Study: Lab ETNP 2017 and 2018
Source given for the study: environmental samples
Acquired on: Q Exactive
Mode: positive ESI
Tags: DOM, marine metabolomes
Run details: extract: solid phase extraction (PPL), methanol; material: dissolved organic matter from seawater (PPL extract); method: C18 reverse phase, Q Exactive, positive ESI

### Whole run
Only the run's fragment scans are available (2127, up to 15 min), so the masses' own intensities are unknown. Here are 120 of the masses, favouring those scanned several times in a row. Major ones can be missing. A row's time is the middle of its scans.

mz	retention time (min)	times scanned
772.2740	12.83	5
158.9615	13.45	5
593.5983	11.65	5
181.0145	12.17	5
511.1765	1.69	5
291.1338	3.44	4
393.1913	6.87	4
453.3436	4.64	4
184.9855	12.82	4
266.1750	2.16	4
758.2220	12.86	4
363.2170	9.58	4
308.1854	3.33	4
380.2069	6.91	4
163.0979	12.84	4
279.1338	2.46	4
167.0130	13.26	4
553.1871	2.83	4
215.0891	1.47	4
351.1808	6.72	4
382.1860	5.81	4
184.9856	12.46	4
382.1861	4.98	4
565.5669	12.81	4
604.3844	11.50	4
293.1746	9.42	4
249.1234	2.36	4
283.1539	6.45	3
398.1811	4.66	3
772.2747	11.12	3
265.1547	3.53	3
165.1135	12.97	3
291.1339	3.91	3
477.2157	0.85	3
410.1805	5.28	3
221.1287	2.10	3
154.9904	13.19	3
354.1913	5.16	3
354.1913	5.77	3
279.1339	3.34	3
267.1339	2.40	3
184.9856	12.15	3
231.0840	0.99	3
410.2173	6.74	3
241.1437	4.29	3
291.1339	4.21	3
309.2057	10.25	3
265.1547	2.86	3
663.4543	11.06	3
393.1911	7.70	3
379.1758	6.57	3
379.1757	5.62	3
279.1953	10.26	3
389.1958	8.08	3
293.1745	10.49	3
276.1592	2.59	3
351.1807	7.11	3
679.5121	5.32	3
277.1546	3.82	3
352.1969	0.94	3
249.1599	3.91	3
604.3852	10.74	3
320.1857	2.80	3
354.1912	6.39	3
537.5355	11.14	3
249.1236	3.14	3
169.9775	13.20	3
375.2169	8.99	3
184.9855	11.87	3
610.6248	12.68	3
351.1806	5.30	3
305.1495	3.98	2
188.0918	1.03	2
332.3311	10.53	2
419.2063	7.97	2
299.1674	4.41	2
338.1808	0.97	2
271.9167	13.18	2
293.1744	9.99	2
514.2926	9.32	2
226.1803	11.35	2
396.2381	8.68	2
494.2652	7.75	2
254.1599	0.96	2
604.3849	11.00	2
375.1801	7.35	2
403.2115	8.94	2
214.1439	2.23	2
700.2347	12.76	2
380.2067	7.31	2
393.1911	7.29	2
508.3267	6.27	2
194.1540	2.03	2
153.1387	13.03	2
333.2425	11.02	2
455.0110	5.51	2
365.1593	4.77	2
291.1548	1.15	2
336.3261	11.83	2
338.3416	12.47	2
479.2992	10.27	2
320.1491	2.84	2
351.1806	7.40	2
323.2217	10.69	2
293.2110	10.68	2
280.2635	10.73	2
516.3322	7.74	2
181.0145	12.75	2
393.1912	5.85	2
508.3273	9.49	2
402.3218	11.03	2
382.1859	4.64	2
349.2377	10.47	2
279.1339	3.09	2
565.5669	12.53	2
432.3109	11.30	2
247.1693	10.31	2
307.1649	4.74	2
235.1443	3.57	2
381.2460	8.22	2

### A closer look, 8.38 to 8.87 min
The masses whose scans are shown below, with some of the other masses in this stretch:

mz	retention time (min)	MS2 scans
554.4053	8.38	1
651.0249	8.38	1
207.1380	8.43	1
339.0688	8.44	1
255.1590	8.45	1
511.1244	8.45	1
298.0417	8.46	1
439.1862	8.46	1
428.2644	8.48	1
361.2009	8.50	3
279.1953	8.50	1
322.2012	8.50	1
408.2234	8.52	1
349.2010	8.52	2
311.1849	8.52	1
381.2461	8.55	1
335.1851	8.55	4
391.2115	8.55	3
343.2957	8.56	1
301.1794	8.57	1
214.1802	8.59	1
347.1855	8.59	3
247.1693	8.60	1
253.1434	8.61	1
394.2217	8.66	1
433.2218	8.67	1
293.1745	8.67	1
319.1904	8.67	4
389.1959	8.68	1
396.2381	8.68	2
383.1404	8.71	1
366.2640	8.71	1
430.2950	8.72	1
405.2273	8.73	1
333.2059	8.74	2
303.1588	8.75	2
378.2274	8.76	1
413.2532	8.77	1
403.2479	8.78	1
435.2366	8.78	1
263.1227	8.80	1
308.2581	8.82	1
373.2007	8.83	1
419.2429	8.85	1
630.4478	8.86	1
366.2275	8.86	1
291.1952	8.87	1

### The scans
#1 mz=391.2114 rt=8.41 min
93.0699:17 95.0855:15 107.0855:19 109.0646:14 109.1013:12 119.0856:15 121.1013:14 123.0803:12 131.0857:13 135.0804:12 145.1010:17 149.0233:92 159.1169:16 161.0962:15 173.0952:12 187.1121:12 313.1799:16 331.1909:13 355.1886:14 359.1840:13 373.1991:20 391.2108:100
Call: Ion formula C22H31O6+; adduct and structure open. Estimated probability 1.00.
Annotated peaks: 391.2108: C22H31O6+ (precursor); 359.1840: C21H27O5+ (loss of CH4O); 331.1909: C20H27O4+ (loss of C2H4O2); 313.1799: C20H25O3+ (loss of C2H6O3); 187.1121: C13H15O+; 173.0952: C12H13O+; 161.0962: C11H13O+; 159.1169: C12H15+; 149.0233: C8H5O3+; 131.0857: C10H11+; 123.0803: C8H11O+; 119.0856: C9H11+; 109.1013: C8H13+; 109.0646: C7H9O+; 107.0855: C8H11+; 95.0855: C7H11+; 93.0699: C7H9+

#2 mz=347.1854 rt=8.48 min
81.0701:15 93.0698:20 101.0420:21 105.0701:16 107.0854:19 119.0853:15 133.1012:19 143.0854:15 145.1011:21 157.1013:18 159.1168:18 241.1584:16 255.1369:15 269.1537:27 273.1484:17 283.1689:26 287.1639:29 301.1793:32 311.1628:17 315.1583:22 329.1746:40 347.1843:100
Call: Ion formula C20H27O5+; adduct and structure open. Estimated probability 1.00.
Annotated peaks: 347.1843: C20H27O5+ (precursor); 329.1746: C20H25O4+ (loss of H2O); 315.1583: C19H23O4+ (loss of CH4O); 301.1793: C19H25O3+ (loss of CH2O2); 287.1639: C18H23O3+ (loss of C2H4O2); 283.1689: C19H23O2+ (loss of CH2O2 + H2O); 273.1484: C17H21O3+ (loss of C3H6O2); 269.1537: C18H21O2+ (loss of C2H6O3); 255.1369: C17H19O2+ (loss of C3H8O3); 241.1584: C17H21O+ (loss of C3H6O4); 159.1168: C12H15+ (loss of C8H12O5); 157.1013: C12H13+ (loss of C8H14O5); 143.0854: C11H11+; 119.0853: C9H11+; 107.0854: C8H11+; 105.0701: C8H9+; 93.0698: C7H9+; 81.0701: C6H9+

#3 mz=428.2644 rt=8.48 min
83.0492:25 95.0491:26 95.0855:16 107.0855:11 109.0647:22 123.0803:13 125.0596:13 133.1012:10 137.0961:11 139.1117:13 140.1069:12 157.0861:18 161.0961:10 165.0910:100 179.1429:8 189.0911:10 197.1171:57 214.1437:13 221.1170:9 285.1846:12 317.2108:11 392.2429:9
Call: Ion formula C22H38NO7+; adduct and structure open. Estimated probability 1.00.
Annotated peaks: 392.2429: C22H34NO5+ (loss of 2 H2O); 317.2108: C20H29O3+; 285.1846: C19H25O2+; 221.1170: C13H17O3+; 214.1437: C11H20NO3+; 197.1171: C11H17O3+; 189.0911: C12H13O2+; 179.1429: C12H19O+; 165.0910: C10H13O2+; 161.0961: C11H13O+; 157.0861: C8H13O3+; 140.1069: C8H14NO+; 139.1117: C9H15O+; 137.0961: C9H13O+; 125.0596: C7H9O2+; 123.0803: C8H11O+; 109.0647: C7H9O+; 107.0855: C8H11+; 95.0855: C7H11+; 95.0491: C6H7O+; 83.0492: C5H7O+

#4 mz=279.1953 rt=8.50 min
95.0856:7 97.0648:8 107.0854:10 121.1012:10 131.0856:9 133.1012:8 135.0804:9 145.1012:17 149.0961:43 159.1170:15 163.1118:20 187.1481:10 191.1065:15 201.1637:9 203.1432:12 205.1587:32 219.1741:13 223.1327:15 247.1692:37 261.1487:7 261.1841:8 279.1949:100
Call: Ion formula C17H27O3+; adduct and structure open. Estimated probability 1.00.
Annotated peaks: 279.1949: C17H27O3+ (precursor); 261.1841: C17H25O2+ (loss of H2O); 247.1692: C16H23O2+ (loss of CH4O); 223.1327: C13H19O3+ (loss of C4H8); 219.1741: C15H23O+ (loss of C2H4O2); 205.1587: C14H21O+ (loss of C3H6O2); 203.1432: C14H19O+ (loss of C3H8O2); 201.1637: C15H21+ (loss of C2H6O3); 191.1065: C12H15O2+ (loss of C5H12O); 187.1481: C14H19+ (loss of C3H8O3); 163.1118: C11H15O+ (loss of C6H12O2); 159.1170: C12H15+ (loss of C5H12O3); 149.0961: C10H13O+ (loss of C7H14O2); 131.0856: C10H11+ (loss of C7H16O3); 107.0854: C8H11+ (loss of C9H16O3); 97.0648: C6H9O+ (loss of C11H18O2); 95.0856: C7H11+ (loss of C10H16O3)

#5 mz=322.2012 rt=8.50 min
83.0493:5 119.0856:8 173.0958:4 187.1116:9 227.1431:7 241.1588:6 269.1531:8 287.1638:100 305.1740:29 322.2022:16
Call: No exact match. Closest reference: Psilostachyin B, C=C1C(=O)OC2C1CCC(C)=C1CCC(=O)OC12C ([M+NH4]+ 280.1543), shifted by +42.0470 (+C3H6). That gives C18H24O4 ([M+NH4]+). Treat the relationship as a lead only.
Annotated peaks: 322.2022: C18H28NO4+ (precursor); 305.1740: C18H25O4+ (loss of NH3); 287.1638: C18H23O3+ (loss of H2O + NH3); 269.1531: C18H21O2+ (loss of 2 H2O + NH3); 241.1588: C17H21O+; 227.1431: C16H19O+; 187.1116: C13H15O+ (loss of C5H13NO3); 119.0856: C9H11+

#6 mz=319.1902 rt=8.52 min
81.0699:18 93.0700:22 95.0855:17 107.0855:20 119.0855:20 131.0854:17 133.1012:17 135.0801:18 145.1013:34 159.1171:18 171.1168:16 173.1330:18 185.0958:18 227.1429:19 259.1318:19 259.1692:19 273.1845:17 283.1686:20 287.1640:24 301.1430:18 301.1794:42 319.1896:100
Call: Ion formula C19H27O4+; adduct and structure open. Estimated probability 1.00.
Annotated peaks: 319.1896: C19H27O4+ (precursor); 301.1794: C19H25O3+ (loss of H2O); 287.1640: C18H23O3+ (loss of CH4O); 283.1686: C19H23O2+ (loss of 2 H2O); 273.1845: C18H25O2+ (loss of CH2O2); 259.1692: C17H23O2+ (loss of C2H4O2); 259.1318: C16H19O3+ (loss of C3H8O); 227.1429: C16H19O+ (loss of C3H8O3); 185.0958: C13H13O+ (loss of C6H14O3); 173.1330: C13H17+ (loss of C6H10O4); 171.1168: C13H15+ (loss of C6H12O4); 159.1171: C12H15+ (loss of C7H12O4); 131.0854: C10H11+ (loss of C9H16O4); 119.0855: C9H11+; 107.0855: C8H11+; 95.0855: C7H11+; 93.0700: C7H9+; 81.0699: C6H9+

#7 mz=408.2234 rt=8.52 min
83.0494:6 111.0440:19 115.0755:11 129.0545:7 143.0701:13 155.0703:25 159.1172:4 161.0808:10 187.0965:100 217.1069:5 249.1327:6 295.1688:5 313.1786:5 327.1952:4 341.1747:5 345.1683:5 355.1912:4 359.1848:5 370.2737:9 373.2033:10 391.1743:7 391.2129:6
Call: Ion C18H34NO9+, likely [M+NH4]+ of C18H30O9; structure open. Estimated probability 0.95. Class: Carboxylic acids and derivatives.
Annotated peaks: 249.1327: C11H21O6+ (loss of C7H13NO3); 217.1069: C10H17O5+ (loss of C8H17NO4); 187.0965: C9H15O4+; 161.0808: C7H13O4+; 159.1172: C12H15+; 155.0703: C8H11O3+; 143.0701: C7H11O3+; 129.0545: C6H9O3+; 115.0755: C6H11O2+; 111.0440: C6H7O2+; 83.0494: C5H7O+
Candidates for C18H30O9 [M+NH4]+, with the chance of each: COC(=O)CCCCC(=O)OCCOCCOC(=O)CCCCC(=O)OC (in silico) (0.16); CCCC(C(=O)OC)C(=O)OCCOCCOC(=O)C(CCC)C(=O)OC (0.05); COC(=O)C(C(=O)OCCOCCOC(=O)C(C(=O)OC)C(C)C)C(C)C (0.05); something else (0.74)

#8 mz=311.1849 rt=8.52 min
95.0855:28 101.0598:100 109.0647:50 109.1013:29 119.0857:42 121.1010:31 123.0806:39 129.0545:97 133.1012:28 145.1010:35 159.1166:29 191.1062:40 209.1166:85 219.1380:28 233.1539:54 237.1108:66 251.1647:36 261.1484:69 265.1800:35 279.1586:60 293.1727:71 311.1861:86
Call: Ion formula C17H27O5+; adduct and structure open. Estimated probability 0.90.
Annotated peaks: 311.1861: C17H27O5+ (precursor); 279.1586: C16H23O4+ (loss of CH4O); 265.1800: C16H25O3+ (loss of CH2O2); 261.1484: C16H21O3+; 251.1647: C15H23O3+ (loss of C2H4O2); 233.1539: C15H21O2+ (loss of C2H6O3); 219.1380: C14H19O2+ (loss of C3H8O3); 209.1166: C12H17O3+ (loss of C5H10O2); 191.1062: C12H15O2+ (loss of C5H12O3); 159.1166: C12H15+ (loss of C5H12O5); 129.0545: C6H9O3+ (loss of C11H18O2); 123.0806: C8H11O+ (loss of C9H16O4); 119.0857: C9H11+ (loss of C8H16O5); 109.1013: C8H13+; 109.0647: C7H9O+; 101.0598: C5H9O2+; 95.0855: C7H11+

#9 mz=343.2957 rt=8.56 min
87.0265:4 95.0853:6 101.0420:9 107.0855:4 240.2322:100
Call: Ion formula C19H39N2O3+; adduct and structure open. Estimated probability 1.00. Class: Carboxylic acids and derivatives.
Annotated peaks: 240.2322: C15H30NO+ (loss of C4H9NO2); 107.0855: C8H11+; 95.0853: C7H11+

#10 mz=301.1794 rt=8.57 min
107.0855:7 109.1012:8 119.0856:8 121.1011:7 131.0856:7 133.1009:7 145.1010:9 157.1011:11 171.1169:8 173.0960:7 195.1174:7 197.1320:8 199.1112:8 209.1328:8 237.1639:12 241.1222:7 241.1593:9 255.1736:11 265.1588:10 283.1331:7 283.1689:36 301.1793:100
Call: Ion formula C19H25O3+; adduct and structure open. Estimated probability 1.00.
Annotated peaks: 301.1793: C19H25O3+ (precursor); 283.1689: C19H23O2+ (loss of H2O); 265.1588: C19H21O+ (loss of 2 H2O); 255.1736: C18H23O+ (loss of CH2O2); 241.1593: C17H21O+ (loss of C2H4O2); 241.1222: C16H17O2+ (loss of C3H8O); 237.1639: C18H21+ (loss of CH2O2 + H2O); 209.1328: C16H17+ (loss of C3H8O3); 199.1112: C14H15O+ (loss of C5H10O2); 197.1320: C15H17+ (loss of C4H8O3); 195.1174: C15H15+ (loss of C4H10O3); 173.0960: C12H13O+ (loss of C7H12O2); 171.1169: C13H15+ (loss of C6H10O3); 157.1011: C12H13+ (loss of C7H12O3); 131.0856: C10H11+ (loss of C9H14O3); 119.0856: C9H11+ (loss of C10H14O3); 109.1012: C8H13+ (loss of C11H12O3); 107.0855: C8H11+ (loss of C11H14O3)

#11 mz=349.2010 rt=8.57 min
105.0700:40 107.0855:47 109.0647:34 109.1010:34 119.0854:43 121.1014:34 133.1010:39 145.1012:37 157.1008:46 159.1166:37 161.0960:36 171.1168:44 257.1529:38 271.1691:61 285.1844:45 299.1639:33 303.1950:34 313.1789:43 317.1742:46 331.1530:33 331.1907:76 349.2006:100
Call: Ion formula C20H29O5+; adduct and structure open. Estimated probability 1.00.
Annotated peaks: 349.2006: C20H29O5+ (precursor); 331.1907: C20H27O4+ (loss of H2O); 317.1742: C19H25O4+ (loss of CH4O); 313.1789: C20H25O3+ (loss of 2 H2O); 303.1950: C19H27O3+ (loss of CH2O2); 299.1639: C19H23O3+; 285.1844: C19H25O2+ (loss of CH2O2 + H2O); 271.1691: C18H23O2+ (loss of C2H6O3); 257.1529: C17H21O2+ (loss of C3H8O3); 171.1168: C13H15+ (loss of C7H14O5); 161.0960: C11H13O+ (loss of C9H16O4); 159.1166: C12H15+ (loss of C8H14O5); 157.1008: C12H13+ (loss of C8H16O5); 119.0854: C9H11+; 109.1010: C8H13+; 109.0647: C7H9O+; 107.0855: C8H11+; 105.0700: C8H9+

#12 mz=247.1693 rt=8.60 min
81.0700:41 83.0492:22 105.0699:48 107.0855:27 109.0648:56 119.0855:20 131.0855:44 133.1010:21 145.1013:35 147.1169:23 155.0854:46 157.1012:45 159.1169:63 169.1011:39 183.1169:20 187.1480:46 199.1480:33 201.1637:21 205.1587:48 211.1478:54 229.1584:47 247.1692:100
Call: Ion formula C16H23O2+; adduct and structure open. Estimated probability 1.00.
Annotated peaks: 247.1692: C16H23O2+ (precursor); 229.1584: C16H21O+ (loss of H2O); 211.1478: C16H19+ (loss of 2 H2O); 205.1587: C14H21O+ (loss of C2H2O); 201.1637: C15H21+ (loss of CH2O2); 199.1480: C15H19+ (loss of CH4O2); 187.1480: C14H19+ (loss of C2H4O2); 183.1169: C14H15+; 169.1011: C13H13+; 159.1169: C12H15+ (loss of C4H8O2); 157.1012: C12H13+ (loss of C4H10O2); 147.1169: C11H15+ (loss of C5H8O2); 131.0855: C10H11+ (loss of C6H12O2); 119.0855: C9H11+ (loss of C7H12O2); 109.0648: C7H9O+ (loss of C9H14O); 107.0855: C8H11+ (loss of C8H12O2); 105.0699: C8H9+ (loss of C8H14O2); 83.0492: C5H7O+ (loss of C11H16O); 81.0700: C6H9+ (loss of C10H14O2)

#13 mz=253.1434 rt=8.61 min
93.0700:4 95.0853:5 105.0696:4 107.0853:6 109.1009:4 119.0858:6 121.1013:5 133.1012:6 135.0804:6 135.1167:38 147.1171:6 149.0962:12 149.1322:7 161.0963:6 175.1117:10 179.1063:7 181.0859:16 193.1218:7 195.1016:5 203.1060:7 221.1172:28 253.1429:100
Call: Ion C14H21O4+, likely [M+H]+ of C14H20O4; structure open. Estimated probability 0.87.
Annotated peaks: 253.1429: C14H21O4+ (precursor); 221.1172: C13H17O3+ (loss of CH4O); 203.1060: C13H15O2+; 195.1016: C11H15O3+ (loss of C3H6O); 193.1218: C12H17O2+ (loss of C2H4O2); 181.0859: C10H13O3+ (loss of C4H8O); 179.1063: C11H15O2+ (loss of C3H6O2); 175.1117: C12H15O+ (loss of C2H6O3); 161.0963: C11H13O+ (loss of C3H8O3); 149.1322: C11H17+ (loss of C3H4O4); 149.0962: C10H13O+ (loss of C4H8O3); 147.1171: C11H15+ (loss of C3H6O4); 135.1167: C10H15+ (loss of C4H6O4); 119.0858: C9H11+ (loss of C5H10O4); 109.1009: C8H13+ (loss of C6H8O4); 107.0853: C8H11+ (loss of C6H10O4); 105.0696: C8H9+ (loss of C6H12O4); 95.0853: C7H11+ (loss of C7H10O4); 93.0700: C7H9+ (loss of C7H12O4)

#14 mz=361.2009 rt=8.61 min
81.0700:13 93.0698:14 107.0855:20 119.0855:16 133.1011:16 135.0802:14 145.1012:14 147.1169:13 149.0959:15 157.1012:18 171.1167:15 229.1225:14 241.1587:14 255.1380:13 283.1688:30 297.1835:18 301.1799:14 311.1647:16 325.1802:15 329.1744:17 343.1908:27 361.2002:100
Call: Ion formula C21H29O5+; adduct and structure open. Estimated probability 0.99.
Annotated peaks: 361.2002: C21H29O5+ (precursor); 343.1908: C21H27O4+ (loss of H2O); 329.1744: C20H25O4+ (loss of CH4O); 325.1802: C21H25O3+ (loss of 2 H2O); 311.1647: C20H23O3+; 301.1799: C19H25O3+ (loss of C2H4O2); 283.1688: C19H23O2+ (loss of C2H6O3); 255.1380: C17H19O2+ (loss of C4H10O3); 241.1587: C17H21O+ (loss of C4H8O4); 229.1225: C15H17O2+ (loss of C6H12O3); 171.1167: C13H15+ (loss of C8H14O5); 157.1012: C12H13+; 149.0959: C10H13O+; 147.1169: C11H15+; 119.0855: C9H11+; 107.0855: C8H11+; 93.0698: C7H9+; 81.0700: C6H9+

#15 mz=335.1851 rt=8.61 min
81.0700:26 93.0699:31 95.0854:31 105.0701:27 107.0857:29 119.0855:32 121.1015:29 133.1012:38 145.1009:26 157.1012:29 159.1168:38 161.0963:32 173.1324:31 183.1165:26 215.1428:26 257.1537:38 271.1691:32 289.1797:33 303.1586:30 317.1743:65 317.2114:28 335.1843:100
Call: Ion formula C19H27O5+; adduct and structure open. Estimated probability 1.00.
Annotated peaks: 335.1843: C19H27O5+ (precursor); 317.1743: C19H25O4+ (loss of H2O); 303.1586: C18H23O4+ (loss of CH4O); 289.1797: C18H25O3+ (loss of CH2O2); 271.1691: C18H23O2+ (loss of CH2O2 + H2O); 257.1537: C17H21O2+ (loss of C2H6O3); 215.1428: C15H19O+ (loss of C4H8O4); 183.1165: C14H15+ (loss of C5H12O5); 173.1324: C13H17+ (loss of C6H10O5); 161.0963: C11H13O+ (loss of C8H14O4); 159.1168: C12H15+ (loss of C7H12O5); 157.1012: C12H13+ (loss of C7H14O5); 119.0855: C9H11+; 107.0857: C8H11+; 105.0701: C8H9+; 95.0854: C7H11+; 93.0699: C7H9+; 81.0700: C6H9+

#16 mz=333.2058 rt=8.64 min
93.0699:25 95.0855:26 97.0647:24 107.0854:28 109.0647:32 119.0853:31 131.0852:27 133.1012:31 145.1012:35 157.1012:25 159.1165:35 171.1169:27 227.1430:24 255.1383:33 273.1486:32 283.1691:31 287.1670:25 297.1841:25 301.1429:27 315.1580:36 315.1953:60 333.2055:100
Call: Ion formula C20H29O4+; adduct and structure open. Estimated probability 1.00.
Annotated peaks: 333.2055: C20H29O4+ (precursor); 315.1953: C20H27O3+ (loss of H2O); 297.1841: C20H25O2+ (loss of 2 H2O); 283.1691: C19H23O2+; 273.1486: C17H21O3+ (loss of C3H8O); 255.1383: C17H19O2+; 227.1430: C16H19O+ (loss of C4H10O3); 171.1169: C13H15+ (loss of C7H14O4); 159.1165: C12H15+ (loss of C8H14O4); 157.1012: C12H13+ (loss of C8H16O4); 131.0852: C10H11+; 119.0853: C9H11+; 109.0647: C7H9O+; 107.0854: C8H11+; 97.0647: C6H9O+; 95.0855: C7H11+; 93.0699: C7H9+

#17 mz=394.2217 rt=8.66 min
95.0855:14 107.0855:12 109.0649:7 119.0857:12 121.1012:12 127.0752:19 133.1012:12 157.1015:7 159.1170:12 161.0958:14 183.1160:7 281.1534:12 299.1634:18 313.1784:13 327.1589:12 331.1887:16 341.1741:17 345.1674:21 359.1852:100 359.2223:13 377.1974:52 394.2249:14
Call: Ion C21H32NO6+, likely [M+NH4]+ of C21H28O6; structure open. Estimated probability 0.97. Class: Prenol lipids.
Annotated peaks: 394.2249: C21H32NO6+ (precursor); 359.1852: C21H27O5+ (loss of H2O + NH3); 341.1741: C21H25O4+ (loss of 2 H2O + NH3); 327.1589: C20H23O4+; 299.1634: C19H23O3+; 281.1534: C19H21O2+; 183.1160: C14H15+; 161.0958: C11H13O+; 159.1170: C12H15+; 157.1015: C12H13+; 127.0752: C7H11O2+; 119.0857: C9H11+; 109.0649: C7H9O+; 107.0855: C8H11+; 95.0855: C7H11+

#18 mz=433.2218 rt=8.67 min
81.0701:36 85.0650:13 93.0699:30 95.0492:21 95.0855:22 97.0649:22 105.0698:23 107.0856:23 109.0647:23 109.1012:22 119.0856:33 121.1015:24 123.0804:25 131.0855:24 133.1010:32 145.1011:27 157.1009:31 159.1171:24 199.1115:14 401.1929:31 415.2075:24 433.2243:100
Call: Ion C24H33O7+, likely [M+H]+ of C24H32O7; structure open. Estimated probability 0.71.
Annotated peaks: 433.2243: C24H33O7+ (precursor); 199.1115: C14H15O+; 159.1171: C12H15+; 157.1009: C12H13+; 131.0855: C10H11+; 123.0804: C8H11O+; 119.0856: C9H11+; 109.1012: C8H13+; 109.0647: C7H9O+; 107.0856: C8H11+; 105.0698: C8H9+; 97.0649: C6H9O+; 95.0855: C7H11+; 95.0492: C6H7O+; 93.0699: C7H9+; 85.0650: C5H9O+; 81.0701: C6H9+

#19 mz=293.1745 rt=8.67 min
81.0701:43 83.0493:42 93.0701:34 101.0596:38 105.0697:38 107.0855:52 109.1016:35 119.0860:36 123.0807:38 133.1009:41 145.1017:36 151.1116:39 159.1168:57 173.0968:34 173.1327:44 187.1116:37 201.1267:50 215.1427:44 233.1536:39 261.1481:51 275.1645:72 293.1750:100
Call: Ion formula C17H25O4+; adduct and structure open. Estimated probability 0.99.
Annotated peaks: 293.1750: C17H25O4+ (precursor); 275.1645: C17H23O3+ (loss of H2O); 261.1481: C16H21O3+ (loss of CH4O); 233.1536: C15H21O2+ (loss of C2H4O2); 215.1427: C15H19O+ (loss of C2H6O3); 201.1267: C14H17O+ (loss of C3H8O3); 187.1116: C13H15O+ (loss of C4H10O3); 173.1327: C13H17+ (loss of C4H8O4); 173.0968: C12H13O+ (loss of C5H12O3); 159.1168: C12H15+ (loss of C5H10O4); 151.1116: C10H15O+ (loss of C7H10O3); 123.0807: C8H11O+ (loss of C9H14O3); 119.0860: C9H11+ (loss of C8H14O4); 109.1016: C8H13+ (loss of C9H12O4); 107.0855: C8H11+ (loss of C9H14O4); 105.0697: C8H9+ (loss of C9H16O4); 101.0596: C5H9O2+ (loss of C12H16O2); 93.0701: C7H9+; 83.0493: C5H7O+; 81.0701: C6H9+

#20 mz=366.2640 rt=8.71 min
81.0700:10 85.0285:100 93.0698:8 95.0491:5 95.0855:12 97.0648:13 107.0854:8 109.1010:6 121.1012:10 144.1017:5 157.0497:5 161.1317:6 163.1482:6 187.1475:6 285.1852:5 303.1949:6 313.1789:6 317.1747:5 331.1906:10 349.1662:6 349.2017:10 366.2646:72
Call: Ion formula C21H36NO4+; adduct and structure open. Estimated probability 1.00. Class: Fatty Acyls.
Annotated peaks: 366.2646: C21H36NO4+ (precursor); 303.1949: C19H27O3+; 285.1852: C19H25O2+; 187.1475: C14H19+ (loss of C7H17NO4); 163.1482: C12H19+; 161.1317: C12H17+; 157.0497: C7H9O4+; 144.1017: C7H14NO2+; 109.1010: C8H13+; 107.0854: C8H11+; 97.0648: C6H9O+; 95.0855: C7H11+; 95.0491: C6H7O+; 93.0698: C7H9+; 85.0285: C4H5O2+; 81.0700: C6H9+

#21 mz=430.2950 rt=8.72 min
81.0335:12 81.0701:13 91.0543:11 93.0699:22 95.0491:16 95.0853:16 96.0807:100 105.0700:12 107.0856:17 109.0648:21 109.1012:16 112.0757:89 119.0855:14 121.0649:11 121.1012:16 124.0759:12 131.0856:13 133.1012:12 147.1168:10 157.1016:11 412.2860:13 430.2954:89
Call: Ion formula C26H40NO4+; adduct and structure open. Estimated probability 1.00.
Annotated peaks: 430.2954: C26H40NO4+ (precursor); 157.1016: C12H13+; 147.1168: C11H15+; 131.0856: C10H11+; 124.0759: C7H10NO+; 121.0649: C8H9O+; 119.0855: C9H11+; 112.0757: C6H10NO+; 109.1012: C8H13+; 109.0648: C7H9O+; 107.0856: C8H11+; 105.0700: C8H9+; 96.0807: C6H10N+; 95.0853: C7H11+; 95.0491: C6H7O+; 93.0699: C7H9+; 91.0543: C7H7+; 81.0701: C6H9+; 81.0335: C5H5O+

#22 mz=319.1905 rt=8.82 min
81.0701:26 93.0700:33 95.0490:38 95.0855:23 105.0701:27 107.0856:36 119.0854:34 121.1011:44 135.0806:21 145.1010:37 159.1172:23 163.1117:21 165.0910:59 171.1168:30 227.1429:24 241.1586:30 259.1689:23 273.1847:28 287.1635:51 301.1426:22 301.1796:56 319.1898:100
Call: Ion formula C19H27O4+; adduct and structure open. Estimated probability 1.00.
Annotated peaks: 319.1898: C19H27O4+ (precursor); 301.1796: C19H25O3+ (loss of H2O); 287.1635: C18H23O3+ (loss of CH4O); 273.1847: C18H25O2+ (loss of CH2O2); 259.1689: C17H23O2+ (loss of C2H4O2); 241.1586: C17H21O+ (loss of C2H6O3); 227.1429: C16H19O+ (loss of C3H8O3); 171.1168: C13H15+ (loss of C6H12O4); 165.0910: C10H13O2+ (loss of C9H14O2); 163.1117: C11H15O+ (loss of C8H12O3); 159.1172: C12H15+ (loss of C7H12O4); 119.0854: C9H11+; 107.0856: C8H11+; 105.0701: C8H9+; 95.0855: C7H11+; 95.0490: C6H7O+; 93.0700: C7H9+; 81.0701: C6H9+

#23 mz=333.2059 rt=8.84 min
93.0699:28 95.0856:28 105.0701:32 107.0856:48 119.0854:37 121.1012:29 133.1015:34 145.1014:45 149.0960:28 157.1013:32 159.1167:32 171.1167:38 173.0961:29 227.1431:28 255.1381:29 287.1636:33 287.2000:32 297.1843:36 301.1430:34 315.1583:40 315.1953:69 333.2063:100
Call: Ion formula C20H29O4+; adduct and structure open. Estimated probability 1.00.
Annotated peaks: 333.2063: C20H29O4+ (precursor); 315.1953: C20H27O3+ (loss of H2O); 297.1843: C20H25O2+ (loss of 2 H2O); 287.2000: C19H27O2+ (loss of CH2O2); 287.1636: C18H23O3+ (loss of C2H6O); 255.1381: C17H19O2+; 227.1431: C16H19O+ (loss of C4H10O3); 173.0961: C12H13O+ (loss of C8H16O3); 171.1167: C13H15+ (loss of C7H14O4); 159.1167: C12H15+ (loss of C8H14O4); 157.1013: C12H13+ (loss of C8H16O4); 149.0960: C10H13O+ (loss of C10H16O3); 119.0854: C9H11+; 107.0856: C8H11+; 105.0701: C8H9+; 95.0856: C7H11+; 93.0699: C7H9+

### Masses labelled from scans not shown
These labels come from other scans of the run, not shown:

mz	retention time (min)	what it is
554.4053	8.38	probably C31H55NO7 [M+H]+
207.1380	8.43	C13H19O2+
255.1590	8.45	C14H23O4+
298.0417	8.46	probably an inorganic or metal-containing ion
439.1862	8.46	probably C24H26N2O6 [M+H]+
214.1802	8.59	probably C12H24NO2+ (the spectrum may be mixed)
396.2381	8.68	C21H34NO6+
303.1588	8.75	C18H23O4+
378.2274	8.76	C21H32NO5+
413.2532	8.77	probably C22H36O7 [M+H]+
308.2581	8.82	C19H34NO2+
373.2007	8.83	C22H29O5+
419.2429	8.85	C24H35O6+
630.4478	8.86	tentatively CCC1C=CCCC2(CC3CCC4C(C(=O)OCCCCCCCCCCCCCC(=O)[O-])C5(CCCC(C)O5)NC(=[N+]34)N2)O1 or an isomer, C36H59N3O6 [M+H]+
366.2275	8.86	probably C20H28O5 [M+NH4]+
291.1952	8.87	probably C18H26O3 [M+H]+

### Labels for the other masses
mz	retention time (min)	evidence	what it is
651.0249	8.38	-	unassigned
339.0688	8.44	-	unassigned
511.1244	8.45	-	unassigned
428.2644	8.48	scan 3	C22H38NO7+
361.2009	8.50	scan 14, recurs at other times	C21H29O5+ (perhaps background, or a peak's tail)
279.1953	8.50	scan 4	C17H27O3+
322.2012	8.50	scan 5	probably C18H24O4 [M+NH4]+
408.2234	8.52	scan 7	probably C18H30O9 [M+NH4]+
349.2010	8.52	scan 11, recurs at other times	C20H29O5+ (perhaps background, or a peak's tail)
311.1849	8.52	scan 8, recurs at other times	C17H27O5+ (perhaps background, or a peak's tail)
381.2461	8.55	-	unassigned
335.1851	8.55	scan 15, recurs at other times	C19H27O5+ (perhaps background, or a peak's tail)
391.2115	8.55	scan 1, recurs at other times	C22H31O6+ (perhaps background, or a peak's tail)
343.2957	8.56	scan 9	C19H39N2O3+
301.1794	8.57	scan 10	C19H25O3+
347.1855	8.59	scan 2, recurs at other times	C20H27O5+ (perhaps background, or a peak's tail)
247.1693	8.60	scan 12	C16H23O2+
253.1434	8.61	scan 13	probably C14H20O4 [M+H]+
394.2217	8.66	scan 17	probably C21H28O6 [M+NH4]+
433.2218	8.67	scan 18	probably C24H32O7 [M+H]+
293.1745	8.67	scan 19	C17H25O4+
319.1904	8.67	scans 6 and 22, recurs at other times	C19H27O4+ (perhaps background, or a peak's tail)
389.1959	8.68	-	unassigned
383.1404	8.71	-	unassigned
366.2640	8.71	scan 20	C21H36NO4+
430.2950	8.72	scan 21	C26H40NO4+
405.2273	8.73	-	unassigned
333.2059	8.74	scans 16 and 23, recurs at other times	C20H29O4+ (perhaps background, or a peak's tail)
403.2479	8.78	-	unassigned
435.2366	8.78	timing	probably [M+Na]+ of the molecule that gives 413.2532 (C22H36O7)
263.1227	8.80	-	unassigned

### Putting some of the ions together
- At 8.77 min, 2 masses probably come from one molecule, C22H36O7: 413.2532 [M+H]+ and 435.2366 [M+Na]+.